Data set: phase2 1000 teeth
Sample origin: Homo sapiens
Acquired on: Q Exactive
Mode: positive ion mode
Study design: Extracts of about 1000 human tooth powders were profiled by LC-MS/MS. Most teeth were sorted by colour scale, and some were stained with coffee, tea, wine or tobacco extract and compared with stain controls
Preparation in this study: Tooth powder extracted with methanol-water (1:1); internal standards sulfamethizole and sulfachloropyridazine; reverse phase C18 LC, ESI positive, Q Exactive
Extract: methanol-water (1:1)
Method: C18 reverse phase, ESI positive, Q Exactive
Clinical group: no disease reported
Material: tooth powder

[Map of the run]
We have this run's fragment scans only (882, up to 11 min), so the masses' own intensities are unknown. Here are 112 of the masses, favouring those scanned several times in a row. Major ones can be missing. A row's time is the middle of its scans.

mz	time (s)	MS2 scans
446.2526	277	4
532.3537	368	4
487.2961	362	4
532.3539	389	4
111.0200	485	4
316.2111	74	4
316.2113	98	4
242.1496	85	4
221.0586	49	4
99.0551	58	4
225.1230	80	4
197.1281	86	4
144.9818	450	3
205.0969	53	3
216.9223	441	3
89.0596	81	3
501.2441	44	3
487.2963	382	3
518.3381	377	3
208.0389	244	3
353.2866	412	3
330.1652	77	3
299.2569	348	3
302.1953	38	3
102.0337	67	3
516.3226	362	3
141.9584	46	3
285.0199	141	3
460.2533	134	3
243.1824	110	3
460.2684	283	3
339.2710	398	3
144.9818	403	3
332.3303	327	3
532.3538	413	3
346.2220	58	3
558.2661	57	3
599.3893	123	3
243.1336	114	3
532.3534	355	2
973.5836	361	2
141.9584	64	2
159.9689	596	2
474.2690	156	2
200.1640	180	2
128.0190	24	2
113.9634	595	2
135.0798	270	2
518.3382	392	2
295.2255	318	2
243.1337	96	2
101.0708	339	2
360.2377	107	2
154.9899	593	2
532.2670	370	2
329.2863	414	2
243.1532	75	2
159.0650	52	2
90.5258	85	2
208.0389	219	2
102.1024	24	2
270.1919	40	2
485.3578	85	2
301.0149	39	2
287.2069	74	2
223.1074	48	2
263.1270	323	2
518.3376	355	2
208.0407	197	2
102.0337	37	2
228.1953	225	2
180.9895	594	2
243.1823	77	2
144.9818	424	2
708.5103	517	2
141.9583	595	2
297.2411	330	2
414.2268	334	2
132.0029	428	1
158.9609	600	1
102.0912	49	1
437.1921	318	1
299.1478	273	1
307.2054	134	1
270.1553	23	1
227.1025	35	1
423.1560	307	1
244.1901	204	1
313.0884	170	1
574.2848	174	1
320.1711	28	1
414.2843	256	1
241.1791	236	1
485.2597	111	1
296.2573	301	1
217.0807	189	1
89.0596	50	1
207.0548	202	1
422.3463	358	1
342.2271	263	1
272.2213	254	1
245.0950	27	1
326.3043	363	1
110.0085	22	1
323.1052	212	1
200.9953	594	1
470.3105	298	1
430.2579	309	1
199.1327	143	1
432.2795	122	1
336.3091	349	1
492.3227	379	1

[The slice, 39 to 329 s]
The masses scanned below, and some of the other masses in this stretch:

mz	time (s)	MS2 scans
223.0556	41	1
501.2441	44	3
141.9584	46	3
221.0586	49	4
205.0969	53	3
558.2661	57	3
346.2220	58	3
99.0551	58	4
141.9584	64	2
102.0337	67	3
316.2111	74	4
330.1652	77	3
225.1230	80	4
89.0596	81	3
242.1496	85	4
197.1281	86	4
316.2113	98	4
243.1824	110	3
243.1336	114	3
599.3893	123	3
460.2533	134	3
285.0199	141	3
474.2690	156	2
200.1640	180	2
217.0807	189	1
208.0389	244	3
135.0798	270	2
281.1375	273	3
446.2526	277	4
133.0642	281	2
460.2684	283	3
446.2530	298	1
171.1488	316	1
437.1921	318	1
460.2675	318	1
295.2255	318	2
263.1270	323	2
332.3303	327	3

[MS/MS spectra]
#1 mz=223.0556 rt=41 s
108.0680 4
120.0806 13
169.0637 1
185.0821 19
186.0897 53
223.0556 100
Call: Ion C10H10ClN4+, likely [M+H]+ of C10H9ClN4; structure open. The selected precursor is its M+2 isotope peak. Confidence 0.71.

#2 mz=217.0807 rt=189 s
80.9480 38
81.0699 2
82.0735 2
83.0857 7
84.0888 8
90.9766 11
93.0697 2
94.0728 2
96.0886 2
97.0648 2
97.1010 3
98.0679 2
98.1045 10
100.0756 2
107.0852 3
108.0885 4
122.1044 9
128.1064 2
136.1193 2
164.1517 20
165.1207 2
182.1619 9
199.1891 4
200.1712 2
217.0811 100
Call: Unassigned.

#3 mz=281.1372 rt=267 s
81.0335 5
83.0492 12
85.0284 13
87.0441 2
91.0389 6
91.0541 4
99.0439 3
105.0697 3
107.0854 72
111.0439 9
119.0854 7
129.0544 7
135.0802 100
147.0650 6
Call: The ion is C15H21O5+. Confidence 0.99.
Possible structures for C15H22O6 [M+H-H2O]+ (probability):
Cc1ccc(C2OC(CO)C(O)C(C(O)CO)O2)cc1C (9%)
Cc1ccc(C2OCC(O)C(C(O)C(O)CO)O2)c(C)c1 (5%)
not listed (86%)

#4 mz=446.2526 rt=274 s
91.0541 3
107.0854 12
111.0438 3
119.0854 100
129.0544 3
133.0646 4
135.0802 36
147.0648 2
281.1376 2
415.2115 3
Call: Ion C25H36NO6+, likely [M+NH4]+ of C25H32O6; structure open. Confidence 0.90.
Possible structures for C25H32O6 [M+NH4]+ (probability):
Cc1ccc(C2OC(C(O)CO)C3OC(c4ccc(C)c(C)c4)OC(C)C3O2)cc1C (13%)
Cc1ccc(C2OC3COC(c4ccc(C(C)C)cc4)OC3C(C(O)CO)O2)cc1C (9%)
Cc1ccc(C2OCC3OC(c4ccc(C(C)C)cc4)OC(C(O)CO)C3O2)cc1C (5%)
not listed (73%)

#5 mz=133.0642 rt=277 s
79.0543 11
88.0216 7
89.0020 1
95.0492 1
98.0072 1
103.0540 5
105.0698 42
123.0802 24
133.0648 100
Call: The ion is C9H9O+. Confidence 1.00. Class: Benzene and substituted derivatives.

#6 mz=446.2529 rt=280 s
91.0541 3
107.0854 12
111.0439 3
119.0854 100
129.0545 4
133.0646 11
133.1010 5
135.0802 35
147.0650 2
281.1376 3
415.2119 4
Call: Fragments: 135.0802 C9H11O+, 119.0854 C9H11+, 107.0854 C8H11+. Ion C25H36NO6+, likely [M+NH4]+ of C25H32O6; structure open. Confidence 0.90.
Possible structures for C25H32O6 [M+NH4]+ (probability):
Cc1ccc(C2OC(C(O)CO)C3OC(c4ccc(C)c(C)c4)OC(C)C3O2)cc1C (13%)
Cc1ccc(C2OC3COC(c4ccc(C(C)C)cc4)OC3C(C(O)CO)O2)cc1C (9%)
Cc1ccc(C2OCC3OC(c4ccc(C(C)C)cc4)OC(C(O)CO)C3O2)cc1C (5%)
not listed (73%)

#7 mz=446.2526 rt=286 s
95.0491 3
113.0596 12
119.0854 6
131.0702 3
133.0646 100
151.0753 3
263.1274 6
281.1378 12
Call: Ion C25H36NO6+, likely [M+NH4]+ of C25H32O6; structure open. Confidence 0.92.
Possible structures for C25H32O6 [M+NH4]+ (probability):
Cc1ccc(C2OC3COC(c4ccc(C(C)C)cc4)OC3C(C(O)CO)O2)cc1C (18%)
Cc1ccc(C2OCC3OC(c4ccc(C(C)C)cc4)OC(C(O)CO)C3O2)cc1C (10%)
Cc1ccc(C2OC(C(O)CO)C3OC(c4ccc(C)c(C)c4)OC(C)C3O2)cc1C (5%)
not listed (67%)

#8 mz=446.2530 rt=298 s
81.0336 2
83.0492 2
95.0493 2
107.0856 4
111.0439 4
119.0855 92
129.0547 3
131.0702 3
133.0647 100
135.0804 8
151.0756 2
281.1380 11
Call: Ion C25H36NO6+, likely [M+NH4]+ of C25H32O6; structure open. Confidence 0.95.
Possible structures for C25H32O6 [M+NH4]+ (probability):
Cc1ccc(C2OC3COC(c4ccc(C(C)C)cc4)OC3C(C(O)CO)O2)cc1C (19%)
Cc1ccc(C2OCC3OC(c4ccc(C(C)C)cc4)OC(C(O)CO)C3O2)cc1C (10%)
Cc1ccc(C2OC(C(O)CO)C3OC(c4ccc(C)c(C)c4)OC(C)C3O2)cc1C (5%)
not listed (66%)

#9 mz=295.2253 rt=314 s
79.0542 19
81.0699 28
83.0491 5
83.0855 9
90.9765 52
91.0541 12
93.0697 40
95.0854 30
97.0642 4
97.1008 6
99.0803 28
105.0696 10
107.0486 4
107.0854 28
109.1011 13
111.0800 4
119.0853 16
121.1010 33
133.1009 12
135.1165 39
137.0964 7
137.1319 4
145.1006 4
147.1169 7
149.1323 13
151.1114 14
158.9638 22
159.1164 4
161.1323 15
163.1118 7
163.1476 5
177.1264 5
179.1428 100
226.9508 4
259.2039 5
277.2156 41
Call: The ion is C18H31O3+. Confidence 1.00.

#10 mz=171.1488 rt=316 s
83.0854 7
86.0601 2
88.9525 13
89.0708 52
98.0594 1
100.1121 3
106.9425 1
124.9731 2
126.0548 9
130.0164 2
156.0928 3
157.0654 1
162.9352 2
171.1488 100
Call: Peaks explained: 89.0708 C3H9N2O+, 83.0854 C6H11+. Ion C9H19N2O+, likely [M+H]+ of C9H18N2O; structure open. Confidence 0.93.
Possible structures for C9H18N2O [M+H]+ (probability):
2-amino-N-cyclohexylpropanamide, CC(N)C(=O)NC1CCCCC1 (14%)
1-Cyclohexyl-3-ethylurea, CCNC(=O)NC1CCCCC1 (6%)
not listed (80%)

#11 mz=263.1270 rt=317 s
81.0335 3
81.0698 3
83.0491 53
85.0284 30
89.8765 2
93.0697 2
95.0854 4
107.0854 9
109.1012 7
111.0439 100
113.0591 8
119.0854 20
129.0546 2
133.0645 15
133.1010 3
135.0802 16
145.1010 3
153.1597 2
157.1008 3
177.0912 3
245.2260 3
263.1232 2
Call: Fragment formulas: 111.0439 C6H7O2+, 85.0284 C4H5O2+, 83.0491 C5H7O+. The ion is C15H19O4+. Confidence 0.99.

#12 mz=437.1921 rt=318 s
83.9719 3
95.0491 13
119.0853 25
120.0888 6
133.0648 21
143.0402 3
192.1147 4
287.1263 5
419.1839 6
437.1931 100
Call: Tentative composition C24H30NaO6+. This scan alone may not settle the call. Confidence 0.71.

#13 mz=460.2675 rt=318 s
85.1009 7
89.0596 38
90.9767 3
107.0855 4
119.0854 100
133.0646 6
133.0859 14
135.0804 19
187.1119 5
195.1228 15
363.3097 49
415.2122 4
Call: Tentative composition C26H38NO6+. This scan alone may not settle the call. Confidence 0.79.

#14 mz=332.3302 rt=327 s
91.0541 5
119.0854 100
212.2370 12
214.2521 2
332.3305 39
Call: The ion is C23H42N+. Confidence 1.00. Class: Benzene and substituted derivatives.

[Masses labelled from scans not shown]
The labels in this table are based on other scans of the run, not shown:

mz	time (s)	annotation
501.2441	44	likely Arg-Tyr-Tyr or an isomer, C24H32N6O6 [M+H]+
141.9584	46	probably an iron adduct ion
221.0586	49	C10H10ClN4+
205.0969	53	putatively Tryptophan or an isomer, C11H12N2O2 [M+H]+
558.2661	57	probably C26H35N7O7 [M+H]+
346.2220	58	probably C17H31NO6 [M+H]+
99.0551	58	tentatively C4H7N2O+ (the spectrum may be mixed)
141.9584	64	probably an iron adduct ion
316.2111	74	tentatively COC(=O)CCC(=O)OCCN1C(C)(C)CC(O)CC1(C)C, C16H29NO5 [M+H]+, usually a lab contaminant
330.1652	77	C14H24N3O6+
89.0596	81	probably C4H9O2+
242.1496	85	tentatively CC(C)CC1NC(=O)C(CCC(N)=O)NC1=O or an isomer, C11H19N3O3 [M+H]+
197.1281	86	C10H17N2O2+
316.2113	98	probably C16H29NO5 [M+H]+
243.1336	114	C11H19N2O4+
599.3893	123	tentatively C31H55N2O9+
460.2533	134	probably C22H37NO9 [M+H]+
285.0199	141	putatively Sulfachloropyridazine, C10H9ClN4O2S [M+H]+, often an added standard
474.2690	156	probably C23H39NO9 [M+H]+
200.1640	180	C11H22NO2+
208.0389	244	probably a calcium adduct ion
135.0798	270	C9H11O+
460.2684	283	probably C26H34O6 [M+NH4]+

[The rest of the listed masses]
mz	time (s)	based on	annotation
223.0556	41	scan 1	perhaps an isotope peak of C10H10ClN4+
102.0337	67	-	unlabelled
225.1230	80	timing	probably [M+H-NH3]+ of the molecule that gives 242.1496 (tentatively CC(C)CC1NC(=O)C(CCC(N)=O)NC1=O or an isomer)
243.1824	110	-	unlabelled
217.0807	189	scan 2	unlabelled
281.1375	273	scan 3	C15H21O5+
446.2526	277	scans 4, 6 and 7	probably C25H32O6 [M+NH4]+
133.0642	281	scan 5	C9H9O+
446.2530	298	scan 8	probably C25H32O6 [M+NH4]+
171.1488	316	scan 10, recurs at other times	probably C9H18N2O [M+H]+ (perhaps background, or a peak's tail)
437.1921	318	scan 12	tentatively C24H30NaO6+
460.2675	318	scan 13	tentatively C26H38NO6+
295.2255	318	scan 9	C18H31O3+
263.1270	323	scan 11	C15H19O4+
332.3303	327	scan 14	C23H42N+

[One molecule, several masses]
- At 85 s, 2 masses probably come from one molecule, tentatively CC(C)CC1NC(=O)C(CCC(N)=O)NC1=O or an isomer (C11H19N3O3): 242.1496 [M+H]+ and 225.1230 [M+H-NH3]+.